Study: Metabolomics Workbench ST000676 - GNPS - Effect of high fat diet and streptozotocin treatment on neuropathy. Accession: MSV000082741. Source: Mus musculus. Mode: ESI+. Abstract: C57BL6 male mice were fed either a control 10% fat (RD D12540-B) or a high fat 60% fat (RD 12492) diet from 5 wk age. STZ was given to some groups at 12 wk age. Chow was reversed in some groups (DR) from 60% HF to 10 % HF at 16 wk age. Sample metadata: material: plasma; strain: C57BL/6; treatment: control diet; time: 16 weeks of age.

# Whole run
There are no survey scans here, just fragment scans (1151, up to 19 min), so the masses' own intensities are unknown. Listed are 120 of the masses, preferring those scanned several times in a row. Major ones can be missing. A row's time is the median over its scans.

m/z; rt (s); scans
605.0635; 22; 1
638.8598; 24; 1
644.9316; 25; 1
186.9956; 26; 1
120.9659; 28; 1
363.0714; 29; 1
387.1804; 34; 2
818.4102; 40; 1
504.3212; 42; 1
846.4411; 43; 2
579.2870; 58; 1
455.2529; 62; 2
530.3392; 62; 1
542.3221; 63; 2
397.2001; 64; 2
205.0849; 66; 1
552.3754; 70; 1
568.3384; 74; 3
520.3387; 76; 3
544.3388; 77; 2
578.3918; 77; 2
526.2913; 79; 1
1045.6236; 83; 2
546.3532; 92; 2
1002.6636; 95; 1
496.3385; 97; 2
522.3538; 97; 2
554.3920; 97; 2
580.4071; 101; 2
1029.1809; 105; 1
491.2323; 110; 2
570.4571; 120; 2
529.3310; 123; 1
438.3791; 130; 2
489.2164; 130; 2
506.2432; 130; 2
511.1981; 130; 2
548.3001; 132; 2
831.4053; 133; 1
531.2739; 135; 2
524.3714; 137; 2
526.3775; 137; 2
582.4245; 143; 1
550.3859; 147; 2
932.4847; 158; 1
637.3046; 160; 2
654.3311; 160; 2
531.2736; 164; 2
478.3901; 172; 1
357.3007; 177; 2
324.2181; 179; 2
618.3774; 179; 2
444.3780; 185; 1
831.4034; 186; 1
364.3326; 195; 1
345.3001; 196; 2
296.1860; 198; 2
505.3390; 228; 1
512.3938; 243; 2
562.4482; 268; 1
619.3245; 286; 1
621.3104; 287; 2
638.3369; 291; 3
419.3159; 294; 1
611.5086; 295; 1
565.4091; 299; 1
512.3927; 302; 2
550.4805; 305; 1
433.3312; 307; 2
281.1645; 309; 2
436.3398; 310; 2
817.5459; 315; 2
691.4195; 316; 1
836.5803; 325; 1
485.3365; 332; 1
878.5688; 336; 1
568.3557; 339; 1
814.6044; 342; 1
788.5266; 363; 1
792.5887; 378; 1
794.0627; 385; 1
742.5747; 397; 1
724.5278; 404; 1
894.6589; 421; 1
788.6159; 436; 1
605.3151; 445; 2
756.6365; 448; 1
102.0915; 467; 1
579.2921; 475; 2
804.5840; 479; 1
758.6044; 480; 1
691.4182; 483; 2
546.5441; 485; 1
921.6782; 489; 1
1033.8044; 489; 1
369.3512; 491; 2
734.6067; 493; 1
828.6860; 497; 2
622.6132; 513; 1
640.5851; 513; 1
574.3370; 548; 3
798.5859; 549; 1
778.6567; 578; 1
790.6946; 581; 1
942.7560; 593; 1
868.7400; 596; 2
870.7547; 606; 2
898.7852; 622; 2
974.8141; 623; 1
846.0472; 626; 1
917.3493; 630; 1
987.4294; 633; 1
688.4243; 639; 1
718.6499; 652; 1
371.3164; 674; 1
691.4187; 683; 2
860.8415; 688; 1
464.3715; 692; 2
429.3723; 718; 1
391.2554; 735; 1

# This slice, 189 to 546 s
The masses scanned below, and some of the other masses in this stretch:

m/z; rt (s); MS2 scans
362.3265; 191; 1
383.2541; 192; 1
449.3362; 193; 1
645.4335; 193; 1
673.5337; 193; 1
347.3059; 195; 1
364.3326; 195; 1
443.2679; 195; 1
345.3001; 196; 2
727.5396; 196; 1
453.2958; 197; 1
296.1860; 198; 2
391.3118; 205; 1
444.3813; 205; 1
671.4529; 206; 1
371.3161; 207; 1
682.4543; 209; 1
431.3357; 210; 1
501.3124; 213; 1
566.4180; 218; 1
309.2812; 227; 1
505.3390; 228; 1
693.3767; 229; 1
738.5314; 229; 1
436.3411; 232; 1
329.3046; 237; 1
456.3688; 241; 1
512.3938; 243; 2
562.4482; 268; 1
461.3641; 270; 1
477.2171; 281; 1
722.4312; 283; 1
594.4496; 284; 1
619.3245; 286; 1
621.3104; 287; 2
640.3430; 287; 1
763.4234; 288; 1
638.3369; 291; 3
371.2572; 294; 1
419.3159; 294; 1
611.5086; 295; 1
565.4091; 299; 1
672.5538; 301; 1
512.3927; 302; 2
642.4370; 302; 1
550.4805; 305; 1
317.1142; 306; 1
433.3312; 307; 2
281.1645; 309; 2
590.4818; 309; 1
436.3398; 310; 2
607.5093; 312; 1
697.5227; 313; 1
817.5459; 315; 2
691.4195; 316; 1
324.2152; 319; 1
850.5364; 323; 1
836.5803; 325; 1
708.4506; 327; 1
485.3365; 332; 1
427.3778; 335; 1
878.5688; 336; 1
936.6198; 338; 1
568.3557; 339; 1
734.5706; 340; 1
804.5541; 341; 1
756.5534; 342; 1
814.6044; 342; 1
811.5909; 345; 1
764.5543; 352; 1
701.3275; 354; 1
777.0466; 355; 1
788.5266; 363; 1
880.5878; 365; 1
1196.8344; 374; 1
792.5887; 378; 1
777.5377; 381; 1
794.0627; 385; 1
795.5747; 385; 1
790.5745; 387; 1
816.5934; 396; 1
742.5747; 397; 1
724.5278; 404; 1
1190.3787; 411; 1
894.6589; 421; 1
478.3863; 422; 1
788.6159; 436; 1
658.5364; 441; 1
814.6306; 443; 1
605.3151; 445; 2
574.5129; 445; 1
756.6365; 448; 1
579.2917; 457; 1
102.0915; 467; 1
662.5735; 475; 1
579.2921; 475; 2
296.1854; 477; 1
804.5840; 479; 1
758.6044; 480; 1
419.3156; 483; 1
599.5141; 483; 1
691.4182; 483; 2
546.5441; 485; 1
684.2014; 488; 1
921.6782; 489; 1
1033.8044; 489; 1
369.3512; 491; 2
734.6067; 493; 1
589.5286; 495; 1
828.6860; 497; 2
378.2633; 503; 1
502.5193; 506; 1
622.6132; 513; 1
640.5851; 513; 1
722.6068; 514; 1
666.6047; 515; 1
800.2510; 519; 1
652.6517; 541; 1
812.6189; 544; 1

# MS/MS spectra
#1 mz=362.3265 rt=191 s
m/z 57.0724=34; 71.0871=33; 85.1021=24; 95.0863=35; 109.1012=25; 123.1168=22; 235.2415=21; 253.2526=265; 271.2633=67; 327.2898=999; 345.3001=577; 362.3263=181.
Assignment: Probably MG 17:0, C20H40O4, as [M+NH4]+. Estimated probability 0.83.
Peak assignments:
  362.3263 = C20H44NO4+ (precursor)
  345.3001 = C20H41O4+ loss of NH3
  327.2898 = C20H39O3+ loss of H2O + NH3
  271.2633 = C17H35O2+ loss of C3H9NO2
  253.2526 = C17H33O+

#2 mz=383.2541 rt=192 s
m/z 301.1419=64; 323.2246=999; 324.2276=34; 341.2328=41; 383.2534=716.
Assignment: Best ion formula, uncertain: C20H40KO4+. Another ion of the same compound would help confirm this.

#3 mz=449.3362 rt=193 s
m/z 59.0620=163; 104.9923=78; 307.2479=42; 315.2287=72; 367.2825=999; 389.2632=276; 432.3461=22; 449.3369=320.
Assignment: Formula candidates: C26H45N2O4+ 0.15.

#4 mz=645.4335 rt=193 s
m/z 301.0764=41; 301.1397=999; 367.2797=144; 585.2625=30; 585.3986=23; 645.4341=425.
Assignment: Formula candidates: C33H61N2O10+ 0.08.

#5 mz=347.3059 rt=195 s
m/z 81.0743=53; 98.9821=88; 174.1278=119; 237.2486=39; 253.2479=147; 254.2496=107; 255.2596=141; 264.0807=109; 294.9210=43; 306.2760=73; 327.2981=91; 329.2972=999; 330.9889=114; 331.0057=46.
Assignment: Best ion formula, uncertain: C20H41O4+. The selected precursor is its M+2 isotope peak.

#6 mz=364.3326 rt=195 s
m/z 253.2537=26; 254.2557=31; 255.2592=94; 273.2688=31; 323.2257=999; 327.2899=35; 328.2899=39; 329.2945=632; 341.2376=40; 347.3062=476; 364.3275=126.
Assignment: Best ion formula, uncertain: C20H44NO4+. The selected precursor is its M+2 isotope peak.

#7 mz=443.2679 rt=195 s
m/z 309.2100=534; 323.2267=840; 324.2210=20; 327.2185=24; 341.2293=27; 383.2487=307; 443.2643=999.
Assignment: Formula candidates: C21H39N4O4S+ 0.11. Mass differences fit C2H4O2 to 383.2487.

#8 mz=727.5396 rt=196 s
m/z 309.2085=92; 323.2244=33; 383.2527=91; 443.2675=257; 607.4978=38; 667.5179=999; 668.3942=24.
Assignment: Formula candidates: C40H76N2O7P+ 0.12. Mass differences fit C2H4O2 to 667.5179.

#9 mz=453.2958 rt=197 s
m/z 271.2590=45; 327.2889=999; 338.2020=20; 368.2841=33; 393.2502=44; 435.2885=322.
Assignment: Ion C22H46O7P+, likely [M+H]+ of C22H45O7P; structure open. Estimated probability 0.83.
Structure candidates for C22H45O7P [M+H]+, most likely first:
  CCCCCCCCCCCCCCCCC(=O)OCC(O)COP(=O)(OC)OC (in silico) (0.15)
  not listed (0.85)
Peak assignments:
  435.2885 = C22H44O6P+ loss of H2O
  327.2889 = C20H39O3+

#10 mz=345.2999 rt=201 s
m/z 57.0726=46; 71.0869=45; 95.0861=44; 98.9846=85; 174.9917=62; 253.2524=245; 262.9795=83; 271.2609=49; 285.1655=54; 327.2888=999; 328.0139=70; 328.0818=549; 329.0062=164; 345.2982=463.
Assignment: Best ion formula, uncertain: C20H41O4+. This spectrum alone may not be enough to confirm it. Estimated probability 0.54.
Peak assignments:
  345.2982 = C20H41O4+ (precursor)
  327.2888 = C20H39O3+ loss of H2O
  253.2524 = C17H33O+ loss of C3H8O3
  95.0861 = C7H11+

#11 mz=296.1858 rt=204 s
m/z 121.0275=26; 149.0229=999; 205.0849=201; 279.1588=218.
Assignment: [M+NH4]+ of C16H22O4; probably Dibutyl phthalate, CCCCOC(=O)c1ccccc1C(=O)OCCCC or a near isomer. Estimated probability 0.90. Likely class: Benzene and substituted derivatives.
Structure candidates for C16H22O4 [M+NH4]+, most likely first:
  Dibutyl phthalate, CCCCOC(=O)c1ccccc1C(=O)OCCCC (0.45)
  Diisobutyl phthalate, CC(C)COC(=O)c1ccccc1C(=O)OCC(C)C (0.03)
  not listed (0.52)
Peak assignments:
  279.1588 = C16H23O4+ loss of NH3
  149.0229 = C8H5O3+

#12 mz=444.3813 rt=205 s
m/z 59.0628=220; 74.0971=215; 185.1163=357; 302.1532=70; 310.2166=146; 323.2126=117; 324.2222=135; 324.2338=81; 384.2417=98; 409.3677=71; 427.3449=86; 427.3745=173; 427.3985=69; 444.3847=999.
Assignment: By mass alone: 74.0971 C4H12N+.

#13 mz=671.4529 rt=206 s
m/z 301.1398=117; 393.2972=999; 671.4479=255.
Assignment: Best ion formula, uncertain: C38H64NaO8+. Estimated probability 0.69.
Peak assignments:
  671.4479 = C38H64NaO8+ (precursor)
  393.2972 = C22H42NaO4+
  301.1398 = C16H22NaO4+

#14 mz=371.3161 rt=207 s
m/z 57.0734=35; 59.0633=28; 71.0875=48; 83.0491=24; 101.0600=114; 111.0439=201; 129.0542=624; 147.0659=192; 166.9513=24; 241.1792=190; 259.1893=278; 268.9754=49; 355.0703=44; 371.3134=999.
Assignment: The ion is C22H43O4+. Estimated probability 1.00. Likely class: Fatty Acyls.
Peak assignments:
  371.3134 = C22H43O4+ (precursor)
  259.1893 = C14H27O4+
  241.1792 = C14H25O3+
  147.0659 = C6H11O4+
  129.0542 = C6H9O3+
  111.0439 = C6H7O2+
  101.0600 = C5H9O2+

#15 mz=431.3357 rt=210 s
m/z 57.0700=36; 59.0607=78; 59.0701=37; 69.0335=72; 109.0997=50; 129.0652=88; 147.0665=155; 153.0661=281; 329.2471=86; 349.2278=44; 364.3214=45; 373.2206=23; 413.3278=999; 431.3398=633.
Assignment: Formula candidates: C24H47O6+ 0.85; C25H43N4O2+ 0.12. The first would be C24H46O6 as [M+H]+. Under C24H47O6+: peaks explained: 413.3278 C24H45O5+, 329.2471 C22H33O2+, 69.0335 C4H5O+.

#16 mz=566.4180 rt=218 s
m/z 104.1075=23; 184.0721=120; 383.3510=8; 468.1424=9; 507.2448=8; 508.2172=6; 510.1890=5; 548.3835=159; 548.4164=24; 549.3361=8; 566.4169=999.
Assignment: lysophosphatidylcholine; LPC 21:0; C29H60NO7P; [M+H]+.
Peak assignments:
  566.4169 = C29H61NO7P+ (precursor)
  383.3510 = C24H47O3+
  104.1075 = C5H14NO+

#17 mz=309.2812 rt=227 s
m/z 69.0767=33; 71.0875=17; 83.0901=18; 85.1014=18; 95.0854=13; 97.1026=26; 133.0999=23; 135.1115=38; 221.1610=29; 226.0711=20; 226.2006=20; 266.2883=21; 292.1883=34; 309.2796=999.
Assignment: By mass alone: 95.0854 C7H11+, 85.1014 C6H13+.

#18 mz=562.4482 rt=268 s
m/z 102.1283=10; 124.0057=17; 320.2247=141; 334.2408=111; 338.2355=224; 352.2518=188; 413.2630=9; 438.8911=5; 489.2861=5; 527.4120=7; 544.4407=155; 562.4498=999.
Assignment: Ion C31H64NO5S+, likely [M+H]+ of C31H63NO5S; structure open. Estimated probability 0.98.
Structure candidates for C31H63NO5S [M+H]+, most likely first:
  3-hydroxy-2-(tetradecanoylamino)heptadecane-1-sulfonic acid, CCCCCCCCCCCCCCC(O)C(CS(=O)(=O)O)NC(=O)CCCCCCCCCCCCC (0.25)
  3-hydroxy-2-(pentadecanoylamino)hexadecane-1-sulfonic acid, CCCCCCCCCCCCCCC(=O)NC(CS(=O)(=O)O)C(O)CCCCCCCCCCCCC (0.16)
  not listed (0.59)
Peak assignments:
  562.4498 = C31H64NO5S+ (precursor)
  544.4407 = C31H62NO4S+ loss of H2O
  352.2518 = C17H38NO4S+
  338.2355 = C16H36NO4S+
  334.2408 = C17H36NO3S+
  320.2247 = C16H34NO3S+
  124.0057 = C2H6NO3S+
  102.1283 = C6H16N+

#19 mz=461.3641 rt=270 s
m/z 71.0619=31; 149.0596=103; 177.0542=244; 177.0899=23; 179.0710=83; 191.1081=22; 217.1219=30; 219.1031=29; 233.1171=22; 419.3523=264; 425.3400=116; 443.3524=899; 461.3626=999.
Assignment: The ion is C29H49O4+. Estimated probability 0.99. Likely class: Prenol lipids.
Peak assignments:
  461.3626 = C29H49O4+ (precursor)
  443.3524 = C29H47O3+ loss of H2O
  425.3400 = C29H45O2+ loss of 2 H2O
  419.3523 = C27H47O3+ loss of C2H2O
  179.0710 = C10H11O3+
  177.0542 = C10H9O3+
  149.0596 = C9H9O2+

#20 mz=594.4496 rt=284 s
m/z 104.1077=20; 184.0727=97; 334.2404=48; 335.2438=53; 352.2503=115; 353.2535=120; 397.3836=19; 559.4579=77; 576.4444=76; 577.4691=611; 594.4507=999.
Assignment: Best ion formula, uncertain: C31H65NO7P+.

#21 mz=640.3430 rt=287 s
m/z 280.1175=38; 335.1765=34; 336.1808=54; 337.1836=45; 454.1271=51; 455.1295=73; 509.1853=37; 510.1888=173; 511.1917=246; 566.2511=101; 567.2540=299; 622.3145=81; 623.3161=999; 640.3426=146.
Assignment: Best formula C34H51NO9 as [M+Na]+; not identified further.
Peak assignments:
  640.3426 = C34H51NNaO9+ (precursor)
  623.3161 = C34H48NaO9+ loss of NH3
  567.2540 = C30H40NaO9+ loss of C4H11N
  511.1917 = C26H32NaO9+
  455.1295 = C22H24NaO9+
  336.1808 = C18H26NO5+

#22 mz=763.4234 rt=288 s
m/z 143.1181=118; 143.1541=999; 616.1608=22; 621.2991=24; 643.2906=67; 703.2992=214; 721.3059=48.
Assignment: By mass alone: 143.1541 C8H19N2+, 143.1181 C7H15N2O+.

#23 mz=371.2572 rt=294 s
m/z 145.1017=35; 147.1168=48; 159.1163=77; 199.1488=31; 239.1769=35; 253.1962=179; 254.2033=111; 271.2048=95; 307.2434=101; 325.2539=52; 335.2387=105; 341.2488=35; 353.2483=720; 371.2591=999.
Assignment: The ion is C24H35O3+. Estimated probability 0.99. Likely class: Steroids and steroid derivatives.
Peak assignments:
  371.2591 = C24H35O3+ (precursor)
  353.2483 = C24H33O2+ loss of H2O
  341.2488 = C23H33O2+ loss of CH2O
  335.2387 = C24H31O+ loss of 2 H2O
  325.2539 = C23H33O+ loss of CH2O2
  307.2434 = C23H31+ loss of CH2O2 + H2O
  271.2048 = C19H27O+
  254.2033 = C19H26+•
  253.1962 = C19H25+
  199.1488 = C15H19+
  159.1163 = C12H15+
  147.1168 = C11H15+
  145.1017 = C11H13+

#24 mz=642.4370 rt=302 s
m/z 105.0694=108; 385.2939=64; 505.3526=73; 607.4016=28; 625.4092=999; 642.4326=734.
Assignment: Best ion formula, uncertain: C38H60NO7+. Estimated probability 0.51.
Peak assignments:
  642.4326 = C38H60NO7+ (precursor)
  625.4092 = C38H57O7+ loss of NH3
  505.3526 = C30H49O6+
  385.2939 = C22H41O5+
  105.0694 = C8H9+

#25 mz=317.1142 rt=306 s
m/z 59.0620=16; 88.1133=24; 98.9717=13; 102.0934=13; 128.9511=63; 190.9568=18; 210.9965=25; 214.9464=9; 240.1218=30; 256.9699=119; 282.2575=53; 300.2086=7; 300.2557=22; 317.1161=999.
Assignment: Best ion formula, uncertain: C16H22KO4+. Another ion of the same compound would help confirm this.

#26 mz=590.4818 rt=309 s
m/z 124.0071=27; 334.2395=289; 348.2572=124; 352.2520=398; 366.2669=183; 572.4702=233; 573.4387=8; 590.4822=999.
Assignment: The ion is C33H68NO5S+. Estimated probability 1.00. Likely class: Fatty Acyls.
Peak assignments:
  590.4822 = C33H68NO5S+ (precursor)
  572.4702 = C33H66NO4S+ loss of H2O
  366.2669 = C18H40NO4S+
  352.2520 = C17H38NO4S+
  348.2572 = C18H38NO3S+
  334.2395 = C17H36NO3S+
  124.0071 = C2H6NO3S+

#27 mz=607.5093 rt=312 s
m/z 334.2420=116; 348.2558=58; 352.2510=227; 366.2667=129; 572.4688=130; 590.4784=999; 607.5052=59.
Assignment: Ion C33H71N2O5S+, likely [M+NH4]+ of C33H67NO5S; structure open. Estimated probability 0.96. Likely class: Fatty Acyls.
Peak assignments:
  607.5052 = C33H71N2O5S+ (precursor)
  590.4784 = C33H68NO5S+ loss of NH3
  572.4688 = C33H66NO4S+ loss of H2O + NH3
  366.2667 = C18H40NO4S+
  352.2510 = C17H38NO4S+
  348.2558 = C18H38NO3S+
  334.2420 = C17H36NO3S+

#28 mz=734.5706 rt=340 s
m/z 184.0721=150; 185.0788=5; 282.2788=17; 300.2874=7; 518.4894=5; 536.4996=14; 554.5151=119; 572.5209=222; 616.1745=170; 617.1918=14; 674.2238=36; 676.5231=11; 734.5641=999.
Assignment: phosphatidylcholine; PC 32:0; C40H80NO8P; [M+H]+.
Peak assignments:
  734.5641 = C40H81NO8P+ (precursor)
  554.5151 = C34H68NO4+
  282.2788 = C18H36NO+

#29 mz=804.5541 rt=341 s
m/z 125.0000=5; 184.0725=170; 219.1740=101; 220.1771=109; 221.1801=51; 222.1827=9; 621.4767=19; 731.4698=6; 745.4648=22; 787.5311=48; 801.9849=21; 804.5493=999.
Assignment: PC 38:7, C46H78NO8P, [M+H]+; phosphatidylcholine by its class-specific fragments. Only the total of carbons and double bonds is known.
Peak assignments:
  804.5493 = C46H79NO8P+ (precursor)
  787.5311 = C46H76O8P+ loss of NH3
  219.1740 = C15H23O+
  184.0725 = C5H15NO4P+

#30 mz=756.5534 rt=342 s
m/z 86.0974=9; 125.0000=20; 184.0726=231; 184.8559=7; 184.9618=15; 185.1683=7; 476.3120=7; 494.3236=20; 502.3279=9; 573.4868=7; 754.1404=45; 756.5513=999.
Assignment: Appears at about the same time as scan 28, and together they fit one molecule, C40H80NO8P, as [M+H]+ there and [M+Na]+ here. Going by this scan only: phosphatidylcholine; PC 34:3; C42H78NO8P; [M+H]+.
Peak assignments:
  756.5513 = C42H79NO8P+ (precursor)
  494.3236 = C24H49NO7P+
  184.0726 = C5H15NO4P+
  125.0000 = C2H6O4P+

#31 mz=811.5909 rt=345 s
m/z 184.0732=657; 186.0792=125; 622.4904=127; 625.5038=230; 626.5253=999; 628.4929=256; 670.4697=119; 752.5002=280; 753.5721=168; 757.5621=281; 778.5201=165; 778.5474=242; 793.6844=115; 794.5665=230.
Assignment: Mass differences fit NH3 to 794.5665, 3 H2O to 757.5621.

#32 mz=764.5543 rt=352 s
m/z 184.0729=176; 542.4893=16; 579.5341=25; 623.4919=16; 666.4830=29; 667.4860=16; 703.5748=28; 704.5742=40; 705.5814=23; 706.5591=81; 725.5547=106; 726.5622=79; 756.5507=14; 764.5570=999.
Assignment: ether phosphatidylcholine; PC O-36:6; C44H78NO7P; [M+H]+. Only the total of carbons and double bonds is known.
Peak assignments:
  764.5570 = C44H79NO7P+ (precursor)
  667.4860 = C42H68O4P+
  666.4830 = C38H69NO6P+ loss of C6H10O
  579.5341 = C37H71O4+
  184.0729 = C5H15NO4P+

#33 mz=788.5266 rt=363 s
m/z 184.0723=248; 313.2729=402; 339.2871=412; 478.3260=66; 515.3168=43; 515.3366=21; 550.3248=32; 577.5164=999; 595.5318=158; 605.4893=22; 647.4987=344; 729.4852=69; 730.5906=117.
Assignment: Level 3: PE 40:8 | C45H74NO8P | [M+H]+.
Peak assignments:
  729.4852 = C43H70O7P+ loss of C2H5NO
  595.5318 = C37H71O5+
  577.5164 = C37H69O4+
  313.2729 = C19H37O3+

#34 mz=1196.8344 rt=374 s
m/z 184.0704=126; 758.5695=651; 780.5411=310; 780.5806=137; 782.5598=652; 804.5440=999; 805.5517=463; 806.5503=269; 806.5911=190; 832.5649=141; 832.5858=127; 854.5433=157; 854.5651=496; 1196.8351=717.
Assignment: Best ion formula, uncertain: C63H110N11O11+. Estimated probability 0.58.

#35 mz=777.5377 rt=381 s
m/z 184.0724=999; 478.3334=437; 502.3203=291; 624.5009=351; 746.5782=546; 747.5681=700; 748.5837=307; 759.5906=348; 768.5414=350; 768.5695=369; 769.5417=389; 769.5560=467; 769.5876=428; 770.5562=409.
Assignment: Probably PS 34:2, C40H74NO10P, as [M+NH4]+.

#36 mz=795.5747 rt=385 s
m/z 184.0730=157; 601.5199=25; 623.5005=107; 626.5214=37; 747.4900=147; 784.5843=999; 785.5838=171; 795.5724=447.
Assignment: Best ion formula, uncertain: C45H81NO8P+. The selected precursor is its M+1 isotope peak.

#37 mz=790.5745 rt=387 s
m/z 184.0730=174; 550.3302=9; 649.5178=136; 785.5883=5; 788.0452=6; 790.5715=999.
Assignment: [M+H]+ of PC O-38:7, C46H80NO7P (rule-based lipid annotation).
Peak assignments:
  790.5715 = C46H81NO7P+ (precursor)
  550.3302 = C30H49NO6P+
  184.0730 = C5H15NO4P+

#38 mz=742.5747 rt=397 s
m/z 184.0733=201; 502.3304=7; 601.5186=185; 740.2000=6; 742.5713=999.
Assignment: [M+H]+ of PC O-34:3, C42H80NO7P. Estimated probability 0.99.
Peak assignments:
  742.5713 = C42H81NO7P+ (precursor)
  601.5186 = C39H69O4+
  184.0733 = C5H15NO4P+

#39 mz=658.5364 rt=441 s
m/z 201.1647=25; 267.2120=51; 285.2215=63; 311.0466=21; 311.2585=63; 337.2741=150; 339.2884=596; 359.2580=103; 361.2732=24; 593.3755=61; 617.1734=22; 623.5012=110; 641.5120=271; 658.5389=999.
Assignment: [M+NH4]+ of DG 18:1_20:5, C41H68O5 (rule-based lipid annotation).
Peak assignments:
  658.5389 = C41H72NO5+ (precursor)
  641.5120 = C41H69O5+ loss of NH3
  623.5012 = C41H67O4+ loss of H2O + NH3
  361.2732 = C23H37O3+
  359.2580 = C23H35O3+
  339.2884 = C21H39O3+
  337.2741 = C21H37O3+
  311.2585 = C19H35O3+
  285.2215 = C20H29O+
  267.2120 = C20H27+
  201.1647 = C15H21+

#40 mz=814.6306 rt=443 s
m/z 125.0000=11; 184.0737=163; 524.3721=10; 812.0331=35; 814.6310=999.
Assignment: Ion C46H89NO8P+, likely [M+H]+ of C46H88NO8P; structure open. Estimated probability 1.00. Likely class: Glycerophospholipids.
Peak assignments:
  814.6310 = C46H89NO8P+ (precursor)
  524.3721 = C26H55NO7P+
  184.0737 = C5H15NO4P+
  125.0000 = C2H6O4P+

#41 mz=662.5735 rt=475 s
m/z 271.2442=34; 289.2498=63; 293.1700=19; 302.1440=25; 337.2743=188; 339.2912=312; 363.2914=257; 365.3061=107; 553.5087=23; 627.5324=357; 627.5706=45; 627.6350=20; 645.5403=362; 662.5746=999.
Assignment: The ion is C41H76NO5+. Estimated probability 0.99. Likely class: Glycerolipids.
Peak assignments:
  662.5746 = C41H76NO5+ (precursor)
  627.5324 = C41H71O4+ loss of H2O + NH3
  365.3061 = C23H41O3+
  339.2912 = C21H39O3+
  337.2743 = C21H37O3+

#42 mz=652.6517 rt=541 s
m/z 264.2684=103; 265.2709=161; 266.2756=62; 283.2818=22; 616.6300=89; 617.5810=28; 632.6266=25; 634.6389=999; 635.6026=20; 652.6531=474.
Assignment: The ion is C42H84NO3+. The selected precursor is its M+2 isotope peak.

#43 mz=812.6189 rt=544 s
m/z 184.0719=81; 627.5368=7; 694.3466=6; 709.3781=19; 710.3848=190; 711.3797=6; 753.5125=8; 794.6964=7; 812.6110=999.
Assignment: Best ion formula, uncertain: C46H87NO8P+.

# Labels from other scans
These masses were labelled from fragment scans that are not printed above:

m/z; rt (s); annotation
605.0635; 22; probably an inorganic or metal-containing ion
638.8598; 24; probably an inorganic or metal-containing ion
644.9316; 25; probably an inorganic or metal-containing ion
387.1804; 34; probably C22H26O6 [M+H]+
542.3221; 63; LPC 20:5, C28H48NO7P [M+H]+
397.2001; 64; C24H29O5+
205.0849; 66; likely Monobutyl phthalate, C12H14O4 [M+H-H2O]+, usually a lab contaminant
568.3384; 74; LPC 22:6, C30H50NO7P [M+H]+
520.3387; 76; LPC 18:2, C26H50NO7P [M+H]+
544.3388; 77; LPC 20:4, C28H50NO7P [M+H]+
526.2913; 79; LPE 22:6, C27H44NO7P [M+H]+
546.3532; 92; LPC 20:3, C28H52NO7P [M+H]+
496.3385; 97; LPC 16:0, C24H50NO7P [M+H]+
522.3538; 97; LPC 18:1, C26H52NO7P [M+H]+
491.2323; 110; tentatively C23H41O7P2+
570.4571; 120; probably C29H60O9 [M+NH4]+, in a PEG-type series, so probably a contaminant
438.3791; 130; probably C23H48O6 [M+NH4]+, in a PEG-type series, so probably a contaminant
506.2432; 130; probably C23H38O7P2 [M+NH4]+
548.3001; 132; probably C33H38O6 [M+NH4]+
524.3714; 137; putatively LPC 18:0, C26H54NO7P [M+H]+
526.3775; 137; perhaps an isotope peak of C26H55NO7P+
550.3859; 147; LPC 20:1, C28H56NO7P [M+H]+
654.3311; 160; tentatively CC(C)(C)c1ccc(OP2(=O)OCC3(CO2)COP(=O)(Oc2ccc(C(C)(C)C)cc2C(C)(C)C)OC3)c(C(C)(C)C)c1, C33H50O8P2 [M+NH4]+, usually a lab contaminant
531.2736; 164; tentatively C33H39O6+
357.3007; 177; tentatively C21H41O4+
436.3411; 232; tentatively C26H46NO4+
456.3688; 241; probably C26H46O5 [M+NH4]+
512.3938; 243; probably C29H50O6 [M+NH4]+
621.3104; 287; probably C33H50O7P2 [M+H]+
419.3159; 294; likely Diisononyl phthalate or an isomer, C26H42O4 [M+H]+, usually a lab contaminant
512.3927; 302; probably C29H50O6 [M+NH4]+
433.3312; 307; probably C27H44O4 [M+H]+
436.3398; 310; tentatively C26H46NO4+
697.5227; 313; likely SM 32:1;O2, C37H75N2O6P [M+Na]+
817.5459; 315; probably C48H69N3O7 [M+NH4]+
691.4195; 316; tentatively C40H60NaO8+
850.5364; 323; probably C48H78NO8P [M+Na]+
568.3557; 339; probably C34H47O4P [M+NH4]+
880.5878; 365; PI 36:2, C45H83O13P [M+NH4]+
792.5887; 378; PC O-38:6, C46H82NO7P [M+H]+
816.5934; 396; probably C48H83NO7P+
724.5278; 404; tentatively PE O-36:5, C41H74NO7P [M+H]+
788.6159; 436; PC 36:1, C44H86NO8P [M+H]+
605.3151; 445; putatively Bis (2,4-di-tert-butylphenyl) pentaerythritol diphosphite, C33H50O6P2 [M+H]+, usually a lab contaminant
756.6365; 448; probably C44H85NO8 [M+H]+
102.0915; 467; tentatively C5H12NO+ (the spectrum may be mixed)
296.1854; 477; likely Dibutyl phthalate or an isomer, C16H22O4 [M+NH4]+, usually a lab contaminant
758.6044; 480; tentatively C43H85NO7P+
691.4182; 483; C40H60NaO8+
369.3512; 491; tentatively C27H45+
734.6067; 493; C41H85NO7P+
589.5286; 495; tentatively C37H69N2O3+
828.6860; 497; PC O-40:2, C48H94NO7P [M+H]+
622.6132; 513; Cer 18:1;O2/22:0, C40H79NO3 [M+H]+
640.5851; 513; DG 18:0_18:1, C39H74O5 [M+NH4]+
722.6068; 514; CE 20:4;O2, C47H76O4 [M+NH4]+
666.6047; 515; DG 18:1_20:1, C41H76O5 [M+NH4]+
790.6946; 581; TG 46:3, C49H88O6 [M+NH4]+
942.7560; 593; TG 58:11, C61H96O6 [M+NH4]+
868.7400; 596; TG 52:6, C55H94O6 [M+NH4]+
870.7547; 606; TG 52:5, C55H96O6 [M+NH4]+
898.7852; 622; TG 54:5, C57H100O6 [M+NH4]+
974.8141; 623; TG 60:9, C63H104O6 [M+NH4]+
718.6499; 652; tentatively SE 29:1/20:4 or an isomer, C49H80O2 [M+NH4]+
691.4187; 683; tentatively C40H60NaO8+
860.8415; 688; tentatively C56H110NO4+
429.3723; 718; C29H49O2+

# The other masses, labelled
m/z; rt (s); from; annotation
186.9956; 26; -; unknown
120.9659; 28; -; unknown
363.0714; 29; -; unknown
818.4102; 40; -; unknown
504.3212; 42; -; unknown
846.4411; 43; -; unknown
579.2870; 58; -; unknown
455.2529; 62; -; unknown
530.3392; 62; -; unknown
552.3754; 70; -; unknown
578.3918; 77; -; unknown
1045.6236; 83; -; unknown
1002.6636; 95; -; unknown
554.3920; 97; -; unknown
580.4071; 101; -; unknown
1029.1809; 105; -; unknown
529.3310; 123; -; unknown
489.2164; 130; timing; probably [M+H]+ of the molecule that gives 506.2432 (C23H38O7P2)
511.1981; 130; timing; probably [M+Na]+ of the molecule that gives 506.2432 (C23H38O7P2)
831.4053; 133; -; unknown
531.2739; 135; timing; probably [M+H]+ of the molecule that gives 548.3001 (C33H38O6)
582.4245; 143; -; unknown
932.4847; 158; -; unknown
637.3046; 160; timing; probably [M+H]+ of the molecule that gives 654.3311 (C33H50O8P2), usually a lab contaminant
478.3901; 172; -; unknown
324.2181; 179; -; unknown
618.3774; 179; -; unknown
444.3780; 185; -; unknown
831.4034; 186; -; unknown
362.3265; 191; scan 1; likely MG 17:0, C20H40O4 [M+NH4]+
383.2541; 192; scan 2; tentatively C20H40KO4+
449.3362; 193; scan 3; unknown
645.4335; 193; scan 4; unknown
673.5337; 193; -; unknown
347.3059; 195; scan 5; perhaps an isotope peak of C20H41O4+
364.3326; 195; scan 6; perhaps an isotope peak of C20H44NO4+
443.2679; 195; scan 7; unknown
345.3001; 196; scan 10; tentatively C20H41O4+
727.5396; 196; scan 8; unknown
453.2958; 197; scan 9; probably C22H45O7P [M+H]+
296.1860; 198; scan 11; likely Dibutyl phthalate or an isomer, C16H22O4 [M+NH4]+, usually a lab contaminant
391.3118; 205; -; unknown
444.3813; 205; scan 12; unknown
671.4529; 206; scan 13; tentatively C38H64NaO8+
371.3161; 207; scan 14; C22H43O4+
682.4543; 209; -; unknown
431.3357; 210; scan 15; unknown
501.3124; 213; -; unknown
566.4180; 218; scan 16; LPC 21:0, C29H60NO7P [M+H]+
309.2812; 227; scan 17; unknown
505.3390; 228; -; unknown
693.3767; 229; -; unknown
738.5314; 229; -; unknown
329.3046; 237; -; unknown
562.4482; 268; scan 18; probably C31H63NO5S [M+H]+
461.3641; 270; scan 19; C29H49O4+
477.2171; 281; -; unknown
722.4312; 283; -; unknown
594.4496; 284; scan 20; tentatively C31H65NO7P+
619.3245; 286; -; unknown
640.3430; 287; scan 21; probably C34H51NO9 [M+Na]+
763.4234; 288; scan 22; unknown
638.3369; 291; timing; probably [M+NH4]+ of the molecule that gives 621.3104 (C33H50O7P2)
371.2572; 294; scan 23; C24H35O3+
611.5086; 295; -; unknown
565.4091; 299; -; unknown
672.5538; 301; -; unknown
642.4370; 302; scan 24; tentatively C38H60NO7+
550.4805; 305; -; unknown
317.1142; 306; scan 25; tentatively C16H22KO4+
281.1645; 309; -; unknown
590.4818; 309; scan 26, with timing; probably [M+H]+ of the molecule that gives 607.5093 (C33H67NO5S)
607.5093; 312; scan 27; probably C33H67NO5S [M+NH4]+
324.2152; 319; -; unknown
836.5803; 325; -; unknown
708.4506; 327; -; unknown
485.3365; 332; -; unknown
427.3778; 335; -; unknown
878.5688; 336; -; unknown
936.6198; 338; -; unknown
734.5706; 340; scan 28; PC 32:0, C40H80NO8P [M+H]+
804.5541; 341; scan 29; PC 38:7, C46H78NO8P [M+H]+
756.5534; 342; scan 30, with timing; PC 34:3, C42H78NO8P [M+H]+, though it may just be [M+Na]+ of the molecule that gives 734.5706 (PC 32:0)
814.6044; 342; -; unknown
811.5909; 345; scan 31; unknown
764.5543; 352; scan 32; PC O-36:6, C44H78NO7P [M+H]+
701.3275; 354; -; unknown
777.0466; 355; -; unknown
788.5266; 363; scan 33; PE 40:8, C45H74NO8P [M+H]+
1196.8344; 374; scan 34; tentatively C63H110N11O11+
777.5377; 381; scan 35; likely PS 34:2, C40H74NO10P [M+NH4]+
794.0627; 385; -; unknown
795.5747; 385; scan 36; perhaps an isotope peak of C45H81NO8P+
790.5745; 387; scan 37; PC O-38:7, C46H80NO7P [M+H]+
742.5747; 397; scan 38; PC O-34:3, C42H80NO7P [M+H]+
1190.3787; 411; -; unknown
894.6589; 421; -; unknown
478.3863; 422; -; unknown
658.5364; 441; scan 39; DG 18:1_20:5, C41H68O5 [M+NH4]+
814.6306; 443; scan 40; probably C46H88NO8P [M+H]+
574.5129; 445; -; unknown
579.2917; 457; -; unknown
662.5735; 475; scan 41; C41H76NO5+
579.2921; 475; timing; probably [2M+Na]+ of the molecule that gives 296.1854 (likely Dibutyl phthalate or an isomer), usually a lab contaminant
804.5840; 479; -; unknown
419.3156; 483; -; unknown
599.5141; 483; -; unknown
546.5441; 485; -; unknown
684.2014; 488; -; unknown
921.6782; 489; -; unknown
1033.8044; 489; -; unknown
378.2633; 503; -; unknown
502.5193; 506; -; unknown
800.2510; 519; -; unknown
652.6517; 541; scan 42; perhaps an isotope peak of C42H84NO3+
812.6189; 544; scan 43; tentatively C46H87NO8P+
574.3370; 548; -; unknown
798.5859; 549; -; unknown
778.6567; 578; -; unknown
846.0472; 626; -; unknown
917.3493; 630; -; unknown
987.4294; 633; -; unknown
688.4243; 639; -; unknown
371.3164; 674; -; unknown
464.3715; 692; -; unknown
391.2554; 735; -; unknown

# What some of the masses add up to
- At 130 s, 3 masses probably come from one molecule, C23H38O7P2: 506.2432 [M+NH4]+, 489.2164 [M+H]+ and 511.1981 [M+Na]+.
- At 132 s, 2 masses probably come from one molecule, C33H38O6: 548.3001 [M+NH4]+ and 531.2739 [M+H]+.
- At 160 s, 2 masses probably come from one molecule, tentatively CC(C)(C)c1ccc(OP2(=O)OCC3(CO2)COP(=O)(Oc2ccc(C(C)(C)C)cc2C(C)(C)C)OC3)c(C(C)(C)C)c1 (C33H50O8P2), usually a lab contaminant: 654.3311 [M+NH4]+ and 637.3046 [M+H]+.
- At 287 s, 2 masses probably come from one molecule, C33H50O7P2: 621.3104 [M+H]+ and 638.3369 [M+NH4]+.
- At 312 s, 2 masses probably come from one molecule, C33H67NO5S: 607.5093 [M+NH4]+ and 590.4818 [M+H]+.
- At 477 s, 2 masses probably come from one molecule, likely Dibutyl phthalate or an isomer (C16H22O4), usually a lab contaminant: 296.1854 [M+NH4]+ and 579.2921 [2M+Na]+.